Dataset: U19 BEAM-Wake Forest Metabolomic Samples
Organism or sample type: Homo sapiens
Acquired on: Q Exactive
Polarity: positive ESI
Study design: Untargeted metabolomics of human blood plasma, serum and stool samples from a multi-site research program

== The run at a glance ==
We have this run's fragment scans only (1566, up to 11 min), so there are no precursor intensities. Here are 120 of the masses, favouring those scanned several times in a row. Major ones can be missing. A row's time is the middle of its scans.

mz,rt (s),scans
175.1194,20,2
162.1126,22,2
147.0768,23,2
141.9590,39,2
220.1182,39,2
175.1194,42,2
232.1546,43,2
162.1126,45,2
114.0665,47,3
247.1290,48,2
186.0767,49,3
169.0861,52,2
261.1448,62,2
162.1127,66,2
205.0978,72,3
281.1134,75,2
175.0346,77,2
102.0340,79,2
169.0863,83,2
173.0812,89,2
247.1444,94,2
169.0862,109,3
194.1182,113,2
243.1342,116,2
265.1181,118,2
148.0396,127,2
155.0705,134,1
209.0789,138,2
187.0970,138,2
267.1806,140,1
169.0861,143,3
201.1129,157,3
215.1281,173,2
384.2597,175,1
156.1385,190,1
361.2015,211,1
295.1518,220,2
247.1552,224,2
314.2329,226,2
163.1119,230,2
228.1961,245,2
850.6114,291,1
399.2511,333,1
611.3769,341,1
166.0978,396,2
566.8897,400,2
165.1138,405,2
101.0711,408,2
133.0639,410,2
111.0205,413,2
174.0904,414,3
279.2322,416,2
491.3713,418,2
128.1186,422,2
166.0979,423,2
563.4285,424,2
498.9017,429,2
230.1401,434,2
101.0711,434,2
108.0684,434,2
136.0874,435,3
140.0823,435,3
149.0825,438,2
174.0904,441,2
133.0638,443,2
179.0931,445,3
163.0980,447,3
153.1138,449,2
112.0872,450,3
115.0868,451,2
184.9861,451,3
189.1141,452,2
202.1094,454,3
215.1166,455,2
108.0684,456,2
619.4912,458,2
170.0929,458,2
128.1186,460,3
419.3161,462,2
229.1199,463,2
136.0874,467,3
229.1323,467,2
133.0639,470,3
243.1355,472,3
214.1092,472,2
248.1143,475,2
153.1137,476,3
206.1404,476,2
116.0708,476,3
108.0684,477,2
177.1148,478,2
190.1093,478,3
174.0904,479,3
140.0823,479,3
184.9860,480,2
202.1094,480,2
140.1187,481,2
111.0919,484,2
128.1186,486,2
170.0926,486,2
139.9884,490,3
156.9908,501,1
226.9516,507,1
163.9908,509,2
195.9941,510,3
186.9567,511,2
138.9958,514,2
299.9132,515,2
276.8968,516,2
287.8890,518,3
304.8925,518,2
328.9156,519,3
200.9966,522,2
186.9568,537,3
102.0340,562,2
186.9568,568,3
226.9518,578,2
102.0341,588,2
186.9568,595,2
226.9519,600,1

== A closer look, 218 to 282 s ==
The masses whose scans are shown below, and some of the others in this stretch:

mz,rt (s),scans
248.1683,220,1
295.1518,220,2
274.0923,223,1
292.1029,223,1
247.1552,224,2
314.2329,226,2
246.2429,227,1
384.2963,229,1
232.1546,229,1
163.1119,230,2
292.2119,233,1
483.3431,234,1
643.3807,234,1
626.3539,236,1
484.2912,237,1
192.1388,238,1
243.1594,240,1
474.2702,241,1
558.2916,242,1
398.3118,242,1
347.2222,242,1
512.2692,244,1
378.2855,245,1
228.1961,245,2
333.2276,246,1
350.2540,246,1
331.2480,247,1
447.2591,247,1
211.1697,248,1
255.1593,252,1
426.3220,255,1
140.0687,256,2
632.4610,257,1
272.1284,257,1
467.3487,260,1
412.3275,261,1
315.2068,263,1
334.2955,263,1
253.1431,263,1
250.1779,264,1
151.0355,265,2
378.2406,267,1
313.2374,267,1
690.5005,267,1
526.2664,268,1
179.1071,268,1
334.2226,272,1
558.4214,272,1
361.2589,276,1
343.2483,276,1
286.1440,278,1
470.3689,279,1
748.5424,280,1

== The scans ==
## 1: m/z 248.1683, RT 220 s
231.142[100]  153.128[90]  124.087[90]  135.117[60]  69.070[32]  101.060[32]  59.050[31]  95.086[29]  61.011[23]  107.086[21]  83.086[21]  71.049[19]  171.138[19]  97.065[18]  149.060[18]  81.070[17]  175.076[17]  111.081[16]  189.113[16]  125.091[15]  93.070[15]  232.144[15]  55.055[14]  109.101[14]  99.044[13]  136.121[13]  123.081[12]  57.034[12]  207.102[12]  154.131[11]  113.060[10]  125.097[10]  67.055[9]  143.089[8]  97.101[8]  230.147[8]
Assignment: Ion formula C12H26NO2S+; adduct and structure open.
Peak assignments:
  231.142 C12H23O2S+ (NH3 lost)
  171.138 C10H19O2+ (C2H7NS lost)
  153.128 C10H17O+
  143.089 C8H15S+
  135.117 C10H15+
  125.097 C8H13O+
  123.081 C8H11O+
  113.060 C6H9O2+
  111.081 C7H11O+
  109.101 C8H13+
  107.086 C8H11+
  101.060 C5H9O2+
  99.044 C5H7O2+
  97.101 C7H13+
  97.065 C6H9O+
  95.086 C7H11+
  93.070 C7H9+
  83.086 C6H11+
  81.070 C6H9+
  71.049 C4H7O+
  69.070 C5H9+
  67.055 C5H7+
  61.011 C2H5S+
  59.050 C3H7O+
  57.034 C3H5O+
  55.055 C4H7+

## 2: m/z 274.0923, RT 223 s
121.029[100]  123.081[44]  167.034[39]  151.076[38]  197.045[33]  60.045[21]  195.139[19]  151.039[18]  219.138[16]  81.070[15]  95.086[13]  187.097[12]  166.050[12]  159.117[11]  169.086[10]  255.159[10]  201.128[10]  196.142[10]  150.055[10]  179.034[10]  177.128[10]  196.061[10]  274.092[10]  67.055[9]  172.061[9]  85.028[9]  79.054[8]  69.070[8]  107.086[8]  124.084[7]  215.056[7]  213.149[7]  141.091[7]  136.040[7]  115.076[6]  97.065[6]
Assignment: Ion formula C11H16NO7+; adduct and structure open.
Peak assignments:
  274.092 C11H16NO7+ (precursor)
  215.056 C9H11O6+ (C2H5NO lost)
  197.045 C9H9O5+ (C2H7NO2 lost)
  196.061 C9H10NO4+ (C2H6O3 lost)
  187.097 C9H15O4+ (C2HNO3 lost)
  179.034 C9H7O4+
  172.061 C7H10NO4+
  169.086 C9H13O3+
  167.034 C8H7O4+
  166.050 C8H8NO3+
  151.076 C9H11O2+
  151.039 C8H7O3+
  150.055 C8H8NO2+
  141.091 C8H13O2+
  136.040 C7H6NO2+
  123.081 C8H11O+
  121.029 C7H5O2+
  115.076 C6H11O2+
  107.086 C8H11+
  97.065 C6H9O+
  95.086 C7H11+
  85.028 C4H5O2+
  81.070 C6H9+
  79.054 C6H7+
  69.070 C5H9+
  67.055 C5H7+
  60.045 C2H6NO+

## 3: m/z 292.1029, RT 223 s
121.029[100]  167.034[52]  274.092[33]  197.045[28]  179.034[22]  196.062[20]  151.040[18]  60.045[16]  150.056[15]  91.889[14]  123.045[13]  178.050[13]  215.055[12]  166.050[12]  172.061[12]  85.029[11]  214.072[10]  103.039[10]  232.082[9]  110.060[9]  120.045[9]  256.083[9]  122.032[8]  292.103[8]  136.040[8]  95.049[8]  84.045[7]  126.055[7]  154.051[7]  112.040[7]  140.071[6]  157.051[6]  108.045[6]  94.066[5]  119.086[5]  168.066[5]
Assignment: Ion formula C11H18NO8+; adduct and structure open. Likely class: Organooxygen compounds.
Peak assignments:
  292.103 C11H18NO8+ (precursor)
  274.092 C11H16NO7+ (H2O lost)
  256.083 C11H14NO6+ (2 H2O lost)
  232.082 C9H14NO6+ (C2H4O2 lost)
  215.055 C9H11O6+ (C2H7NO2 lost)
  214.072 C9H12NO5+ (C2H6O3 lost)
  197.045 C9H9O5+
  196.062 C9H10NO4+
  179.034 C9H7O4+
  178.050 C9H8NO3+
  172.061 C7H10NO4+
  168.066 C8H10NO3+
  167.034 C8H7O4+
  166.050 C8H8NO3+
  157.051 C7H9O4+
  154.051 C7H8NO3+
  151.040 C8H7O3+
  150.056 C8H8NO2+
  140.071 C7H10NO2+
  136.040 C7H6NO2+
  126.055 C6H8NO2+
  123.045 C7H7O2+
  121.029 C7H5O2+
  120.045 C7H6NO+
  119.086 C9H11+
  112.040 C5H6NO2+
  110.060 C6H8NO+
  108.045 C6H6NO+
  103.039 C4H7O3+
  95.049 C6H7O+
  94.066 C6H8N+
  85.029 C4H5O2+
  84.045 C4H6NO+
  60.045 C2H6NO+

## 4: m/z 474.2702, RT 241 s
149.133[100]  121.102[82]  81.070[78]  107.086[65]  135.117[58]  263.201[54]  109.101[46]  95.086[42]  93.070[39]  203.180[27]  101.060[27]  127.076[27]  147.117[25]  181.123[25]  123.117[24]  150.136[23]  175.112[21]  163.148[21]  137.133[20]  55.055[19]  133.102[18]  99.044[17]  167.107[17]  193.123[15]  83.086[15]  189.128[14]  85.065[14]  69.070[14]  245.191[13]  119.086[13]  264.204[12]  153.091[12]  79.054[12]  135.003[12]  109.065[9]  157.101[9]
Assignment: Ion C23H40NO9+, likely [M+NH4]+ of C23H36O9; structure open.
Peak assignments:
  263.201 C17H27O2+
  245.191 C17H25O+
  203.180 C15H23+
  193.123 C12H17O2+
  189.128 C13H17O+
  181.123 C11H17O2+
  175.112 C12H15O+
  167.107 C10H15O2+
  163.148 C12H19+
  157.101 C12H13+
  153.091 C9H13O2+
  149.133 C11H17+
  147.117 C11H15+
  137.133 C10H17+
  135.117 C10H15+
  133.102 C10H13+
  127.076 C7H11O2+
  123.117 C9H15+
  121.102 C9H13+
  119.086 C9H11+
  109.101 C8H13+
  109.065 C7H9O+
  107.086 C8H11+
  101.060 C5H9O2+
  99.044 C5H7O2+
  95.086 C7H11+
  93.070 C7H9+
  85.065 C5H9O+
  83.086 C6H11+
  81.070 C6H9+
  79.054 C6H7+
  69.070 C5H9+
  55.055 C4H7+

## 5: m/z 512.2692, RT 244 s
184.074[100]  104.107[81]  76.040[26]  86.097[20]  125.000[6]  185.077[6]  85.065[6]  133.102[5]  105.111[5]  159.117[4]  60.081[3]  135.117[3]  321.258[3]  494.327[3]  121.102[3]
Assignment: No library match. Formula candidates: C26H44NO5P2+ 0.69; C26H42NO7S+ 0.10. Assuming C26H44NO5P2+: assigned ions: 133.102 C10H13+, 104.107 C5H14NO+, 86.097 C5H12N+, 85.065 C5H9O+, 76.040 C2H6NO2+.

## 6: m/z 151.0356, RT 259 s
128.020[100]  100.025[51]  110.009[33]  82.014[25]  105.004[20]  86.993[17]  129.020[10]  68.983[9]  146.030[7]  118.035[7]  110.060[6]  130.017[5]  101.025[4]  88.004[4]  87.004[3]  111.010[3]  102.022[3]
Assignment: Likely magnesium adduct ion: MgC5H7N2O2+.

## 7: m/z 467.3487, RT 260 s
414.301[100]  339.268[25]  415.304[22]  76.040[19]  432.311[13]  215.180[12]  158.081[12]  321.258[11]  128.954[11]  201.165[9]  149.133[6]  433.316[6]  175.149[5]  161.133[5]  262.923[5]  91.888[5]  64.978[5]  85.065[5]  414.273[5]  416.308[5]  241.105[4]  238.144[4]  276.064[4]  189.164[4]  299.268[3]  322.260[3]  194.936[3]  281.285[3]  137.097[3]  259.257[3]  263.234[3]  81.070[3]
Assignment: [M+NH4]+ of C26H43NO5; probably Glycoursodeoxycholic acid, CC(CCC(=O)NCC(=O)O)C1CCC2C3C(O)CC4CC(O)CCC4(C)C3CCC12C or a near isomer. Likely class: Steroids and steroid derivatives.
Peak assignments:
  432.311 C26H42NO4+ (H2O + NH3 lost)
  414.301 C26H40NO3+ (2 H2O + NH3 lost)
  339.268 C24H35O+
  321.258 C24H33+
  215.180 C16H23+
  201.165 C15H21+
  175.149 C13H19+
  161.133 C12H17+
  158.081 C7H12NO3+
  149.133 C11H17+
  85.065 C5H9O+
  76.040 C2H6NO2+

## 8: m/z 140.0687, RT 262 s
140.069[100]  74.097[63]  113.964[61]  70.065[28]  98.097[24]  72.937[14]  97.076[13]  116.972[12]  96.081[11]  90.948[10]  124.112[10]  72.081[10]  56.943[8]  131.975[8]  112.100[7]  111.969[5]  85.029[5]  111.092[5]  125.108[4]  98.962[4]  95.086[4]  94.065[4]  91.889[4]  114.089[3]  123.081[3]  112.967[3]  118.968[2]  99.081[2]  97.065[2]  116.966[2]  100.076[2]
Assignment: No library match. No formula scored well. Low-mass fragments fit 72.081 C4H10N+, 70.065 C4H8N+. Often a marker: 70.065 (proline immonium); isomers are possible.

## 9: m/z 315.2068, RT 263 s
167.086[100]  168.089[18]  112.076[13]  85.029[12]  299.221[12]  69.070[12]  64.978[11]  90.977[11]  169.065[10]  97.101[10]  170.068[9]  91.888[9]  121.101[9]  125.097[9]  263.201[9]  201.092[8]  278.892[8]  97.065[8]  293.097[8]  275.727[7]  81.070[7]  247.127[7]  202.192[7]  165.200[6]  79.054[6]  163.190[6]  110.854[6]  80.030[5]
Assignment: Ion formula probably C19H27N2O2+.
Peak assignments:
  201.092 C13H13O2+
  169.065 C12H9O+
  167.086 C13H11+
  125.097 C8H13O+
  121.101 C9H13+
  112.076 C6H10NO+
  97.101 C7H13+
  97.065 C6H9O+
  85.029 C4H5O2+
  81.070 C6H9+
  79.054 C6H7+
  69.070 C5H9+

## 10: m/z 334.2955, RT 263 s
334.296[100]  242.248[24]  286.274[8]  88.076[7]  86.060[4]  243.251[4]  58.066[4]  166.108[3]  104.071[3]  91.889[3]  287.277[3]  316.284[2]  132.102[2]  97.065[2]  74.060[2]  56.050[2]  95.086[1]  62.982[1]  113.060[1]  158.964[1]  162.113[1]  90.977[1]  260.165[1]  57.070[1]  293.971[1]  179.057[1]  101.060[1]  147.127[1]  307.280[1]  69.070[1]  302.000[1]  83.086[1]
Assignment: Ion formula C18H40NO4+; adduct and structure open. Likely class: Organonitrogen compounds.
Peak assignments:
  334.296 C18H40NO4+ (precursor)
  316.284 C18H38NO3+ (H2O lost)
  286.274 C17H36NO2+ (CH4O2 lost)
  242.248 C15H32NO+ (C3H8O3 lost)
  166.108 C6H16NO4+
  162.113 C7H16NO3+
  132.102 C6H14NO2+
  113.060 C6H9O2+
  104.071 C4H10NO2+
  97.065 C6H9O+
  95.086 C7H11+
  88.076 C4H10NO+
  86.060 C4H8NO+
  74.060 C3H8NO+
  58.066 C3H8N+
  57.070 C4H9+
  56.050 C3H6N+

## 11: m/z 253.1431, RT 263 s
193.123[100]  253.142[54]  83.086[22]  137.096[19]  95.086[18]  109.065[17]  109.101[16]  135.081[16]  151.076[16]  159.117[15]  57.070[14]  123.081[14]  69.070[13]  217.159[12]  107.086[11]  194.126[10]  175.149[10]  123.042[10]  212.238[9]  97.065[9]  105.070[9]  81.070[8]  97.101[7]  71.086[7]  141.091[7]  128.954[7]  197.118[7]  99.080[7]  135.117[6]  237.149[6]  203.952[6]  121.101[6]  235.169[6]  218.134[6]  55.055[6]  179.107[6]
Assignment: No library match. Formula candidates: C14H21O4+ 0.25. Neutral losses: C2H4O2 to 193.123, C6H10O4 to 107.086. Low-mass fragments fit 159.117 C12H15+, 151.076 C9H11O2+, 137.096 C9H13O+, 135.117 C10H15+, 135.081 C9H11O+, 123.081 C8H11O+, 121.101 C9H13+, 109.101 C8H13+, 109.065 C7H9O+, 107.086 C8H11+, 105.070 C8H9+, 99.080 C6H11O+, 97.101 C7H13+, 97.065 C6H9O+, 95.086 C7H11+, 83.086 C6H11+, 81.070 C6H9+, 71.086 C5H11+, 69.070 C5H9+, 57.070 C4H9+, 55.055 C4H7+.

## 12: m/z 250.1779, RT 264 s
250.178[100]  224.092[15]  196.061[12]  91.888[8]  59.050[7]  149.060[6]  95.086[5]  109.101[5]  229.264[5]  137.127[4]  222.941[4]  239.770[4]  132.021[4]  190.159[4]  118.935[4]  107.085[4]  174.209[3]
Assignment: Ion formula C13H25NNaO2+; adduct and structure open. Another ion of the same compound would help confirm this.

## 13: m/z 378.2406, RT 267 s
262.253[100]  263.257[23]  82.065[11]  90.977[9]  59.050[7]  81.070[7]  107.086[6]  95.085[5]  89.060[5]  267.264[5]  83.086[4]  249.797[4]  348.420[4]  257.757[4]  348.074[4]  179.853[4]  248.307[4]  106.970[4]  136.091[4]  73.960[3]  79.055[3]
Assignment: Ion formula C18H37NO5P+; adduct and structure open. Some main peaks are unassigned, so the spectrum may be mixed.

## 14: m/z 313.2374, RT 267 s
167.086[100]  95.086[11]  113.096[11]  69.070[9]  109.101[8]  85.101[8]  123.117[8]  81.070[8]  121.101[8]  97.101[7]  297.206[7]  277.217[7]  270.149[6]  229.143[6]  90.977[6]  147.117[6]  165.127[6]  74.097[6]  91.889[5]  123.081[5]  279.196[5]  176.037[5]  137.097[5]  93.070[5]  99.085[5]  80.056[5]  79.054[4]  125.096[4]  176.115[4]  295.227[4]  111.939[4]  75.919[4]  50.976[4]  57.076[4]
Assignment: Ion C18H33O4+, likely [M+H]+ of C18H32O4; structure open.

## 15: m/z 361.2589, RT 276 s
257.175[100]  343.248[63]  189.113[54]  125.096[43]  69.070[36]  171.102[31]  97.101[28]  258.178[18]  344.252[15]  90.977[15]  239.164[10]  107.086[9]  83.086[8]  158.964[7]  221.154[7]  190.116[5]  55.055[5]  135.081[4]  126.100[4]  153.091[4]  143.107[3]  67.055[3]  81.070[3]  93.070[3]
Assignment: Ion C19H37O6+, likely [M+H]+ of C19H36O6; structure open. Likely class: Fatty Acyls.
Candidates for C19H36O6 [M+H]+, with the chance of each:
  CC(C)(CO)COC(=O)CCCCCCCC(=O)OCC(C)(C)CO (in silico) (0.08)
  bis(5-hydroxypentyl) nonanedioate, O=C(CCCCCCCC(=O)OCCCCCO)OCCCCCO (0.07)
  something else (0.85)
Peak assignments:
  343.248 C19H35O5+ (H2O lost)
  257.175 C14H25O4+
  189.113 C9H17O4+
  171.102 C9H15O3+
  135.081 C9H11O+
  125.096 C8H13O+
  107.086 C8H11+
  97.101 C7H13+
  83.086 C6H11+
  69.070 C5H9+
  55.055 C4H7+

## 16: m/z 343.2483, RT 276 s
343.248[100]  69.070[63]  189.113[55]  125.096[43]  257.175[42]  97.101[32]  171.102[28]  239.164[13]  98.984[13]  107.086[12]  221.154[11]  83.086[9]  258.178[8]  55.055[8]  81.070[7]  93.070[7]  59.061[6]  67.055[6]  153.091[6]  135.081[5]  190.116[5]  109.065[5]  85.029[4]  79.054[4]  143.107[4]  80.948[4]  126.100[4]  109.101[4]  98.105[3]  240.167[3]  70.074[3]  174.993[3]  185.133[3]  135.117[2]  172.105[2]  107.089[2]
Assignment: Elutes with scan 15, and the two masses fit one molecule, C19H36O6, as [M+H]+ there and [M+H-H2O]+ here. The ion is then C19H35O5+.
Peak assignments:
  343.248 C19H35O5+ (precursor)
  257.175 C14H25O4+ (C5H10O lost)
  239.164 C14H23O3+
  189.113 C9H17O4+
  185.133 C14H17+
  171.102 C9H15O3+
  153.091 C9H13O2+
  143.107 C8H15O2+
  135.081 C9H11O+
  125.096 C8H13O+
  109.101 C8H13+
  109.065 C7H9O+
  107.086 C8H11+
  97.101 C7H13+
  93.070 C7H9+
  85.029 C4H5O2+
  83.086 C6H11+
  81.070 C6H9+
  79.054 C6H7+
  69.070 C5H9+
  67.055 C5H7+
  55.055 C4H7+

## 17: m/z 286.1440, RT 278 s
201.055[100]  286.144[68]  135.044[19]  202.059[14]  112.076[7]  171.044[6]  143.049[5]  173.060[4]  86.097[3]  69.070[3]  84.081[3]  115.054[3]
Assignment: [M+H]+, C17H19NO3, O=C(C=CC=Cc1ccc2c(c1)OCO2)N1CCCCC1, Piperine [level 2]. Belongs to Alkaloids and derivatives.
Peak assignments:
  286.144 C17H20NO3+ (precursor)
  201.055 C12H9O3+ from *C(=O)C=CC=Cc1ccc2c(c1)OCO2
  173.060 C11H9O2+ from *C=CC=Cc1ccc2c(c1)OCO2
  171.044 C11H7O2+
  143.049 C10H7O+
  135.044 C8H7O2+
  115.054 C9H7+
  112.076 C6H10NO+ from *C(=O)N1CCCCC1
  86.097 C5H12N+ from *N1CCCCC1
  84.081 C5H10N+ tetrahydropyridinium (piperidine type)
  69.070 C5H9+

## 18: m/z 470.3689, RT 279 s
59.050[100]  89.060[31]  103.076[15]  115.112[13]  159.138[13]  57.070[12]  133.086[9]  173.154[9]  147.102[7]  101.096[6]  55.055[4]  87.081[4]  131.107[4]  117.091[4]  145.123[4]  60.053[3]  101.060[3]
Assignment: Ion C23H52NO8+, likely [M+NH4]+ of C23H48O8; structure open. Likely class: Organooxygen compounds.
Candidates for C23H48O8 [M+NH4]+, with the chance of each:
  CCCCOCCCOCCOCCOCCOCCOCCOCCOCCCC (in silico) (0.08)
  CCCCCOCCOCCOCCOCCOCCOCCOCCOCCCC (0.04)
  something else (0.88)
Peak assignments:
  173.154 C10H21O2+
  159.138 C9H19O2+
  147.102 C7H15O3+
  133.086 C6H13O3+
  131.107 C7H15O2+
  115.112 C7H15O+
  103.076 C5H11O2+
  101.096 C6H13O+
  89.060 C4H9O2+
  87.081 C5H11O+
  59.050 C3H7O+
  57.070 C4H9+
  55.055 C4H7+

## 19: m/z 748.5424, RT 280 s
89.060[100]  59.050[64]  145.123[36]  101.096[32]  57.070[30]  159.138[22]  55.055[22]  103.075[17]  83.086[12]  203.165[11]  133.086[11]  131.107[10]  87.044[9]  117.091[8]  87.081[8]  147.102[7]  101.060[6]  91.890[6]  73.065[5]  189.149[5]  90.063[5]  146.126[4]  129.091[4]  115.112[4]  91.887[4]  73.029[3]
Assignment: Ion C36H78NO14+, likely [M+NH4]+ of C36H74O14; structure open. Likely class: Organooxygen compounds.
Peak assignments:
  203.165 C11H23O3+
  189.149 C10H21O3+
  159.138 C9H19O2+
  147.102 C7H15O3+
  145.123 C8H17O2+
  133.086 C6H13O3+
  131.107 C7H15O2+
  129.091 C7H13O2+
  117.091 C6H13O2+
  103.075 C5H11O2+
  101.096 C6H13O+
  101.060 C5H9O2+
  89.060 C4H9O2+
  87.081 C5H11O+
  87.044 C4H7O2+
  83.086 C6H11+
  73.065 C4H9O+
  59.050 C3H7O+
  57.070 C4H9+
  55.055 C4H7+

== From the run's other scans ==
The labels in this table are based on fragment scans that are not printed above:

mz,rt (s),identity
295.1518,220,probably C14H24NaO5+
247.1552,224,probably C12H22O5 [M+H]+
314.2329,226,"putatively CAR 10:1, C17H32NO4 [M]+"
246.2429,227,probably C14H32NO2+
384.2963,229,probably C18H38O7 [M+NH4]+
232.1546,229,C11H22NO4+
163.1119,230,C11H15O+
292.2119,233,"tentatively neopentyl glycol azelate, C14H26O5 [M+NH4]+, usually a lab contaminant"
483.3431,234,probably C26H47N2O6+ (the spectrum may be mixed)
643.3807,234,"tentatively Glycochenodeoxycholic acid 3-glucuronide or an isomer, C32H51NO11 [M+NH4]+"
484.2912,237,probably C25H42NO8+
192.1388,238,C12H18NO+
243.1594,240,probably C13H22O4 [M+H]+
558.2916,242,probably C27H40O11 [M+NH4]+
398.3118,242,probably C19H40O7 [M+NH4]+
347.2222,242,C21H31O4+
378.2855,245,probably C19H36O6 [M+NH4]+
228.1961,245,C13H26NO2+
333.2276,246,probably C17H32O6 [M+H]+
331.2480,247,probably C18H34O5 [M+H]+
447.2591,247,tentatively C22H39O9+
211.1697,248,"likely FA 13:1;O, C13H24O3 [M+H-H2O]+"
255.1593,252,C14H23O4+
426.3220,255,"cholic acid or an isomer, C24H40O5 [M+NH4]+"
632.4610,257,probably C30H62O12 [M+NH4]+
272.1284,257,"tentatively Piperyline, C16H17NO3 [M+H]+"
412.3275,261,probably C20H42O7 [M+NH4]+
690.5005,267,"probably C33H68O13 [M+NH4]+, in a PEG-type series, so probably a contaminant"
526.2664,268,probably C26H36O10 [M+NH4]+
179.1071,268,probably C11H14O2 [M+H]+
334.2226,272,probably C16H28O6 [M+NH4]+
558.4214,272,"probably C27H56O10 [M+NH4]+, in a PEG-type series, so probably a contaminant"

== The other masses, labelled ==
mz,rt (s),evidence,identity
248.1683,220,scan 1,C12H26NO2S+
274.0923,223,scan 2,C11H16NO7+
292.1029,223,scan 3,C11H18NO8+
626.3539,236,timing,probably [M+H]+ of the molecule that gives 643.3807 (tentatively Glycochenodeoxycholic acid 3-glucuronide or an isomer)
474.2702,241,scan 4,probably C23H36O9 [M+NH4]+
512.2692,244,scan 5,not assigned
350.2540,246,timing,probably [M+NH4]+ of the molecule that gives 333.2276 (C17H32O6)
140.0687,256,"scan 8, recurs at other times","not assigned (perhaps background, or a peak's tail)"
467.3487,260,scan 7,"likely Glycoursodeoxycholic acid or an isomer, C26H43NO5 [M+NH4]+"
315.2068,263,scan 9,tentatively C19H27N2O2+
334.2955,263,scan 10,C18H40NO4+
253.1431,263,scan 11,not assigned
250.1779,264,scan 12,probably C13H25NNaO2+
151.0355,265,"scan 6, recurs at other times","probably a magnesium adduct ion (perhaps background, or a peak's tail)"
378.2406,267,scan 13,probably C18H37NO5P+ (the spectrum may be mixed)
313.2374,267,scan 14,probably C18H32O4 [M+H]+
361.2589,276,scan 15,probably C19H36O6 [M+H]+
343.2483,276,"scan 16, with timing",probably [M+H-H2O]+ of the molecule that gives 361.2589 (C19H36O6)
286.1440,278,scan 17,"putatively Piperine, C17H19NO3 [M+H]+"
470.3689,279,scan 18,probably C23H48O8 [M+NH4]+
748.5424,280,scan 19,probably C36H74O14 [M+NH4]+

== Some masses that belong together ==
- At 234 s, 2 masses probably come from one molecule, tentatively Glycochenodeoxycholic acid 3-glucuronide or an isomer (C32H51NO11): 643.3807 [M+NH4]+ and 626.3539 [M+H]+.
- At 246 s, 2 masses probably come from one molecule, C17H32O6: 333.2276 [M+H]+ and 350.2540 [M+NH4]+.
- At 276 s, 2 masses probably come from one molecule, C19H36O6: 361.2589 [M+H]+ and 343.2483 [M+H-H2O]+.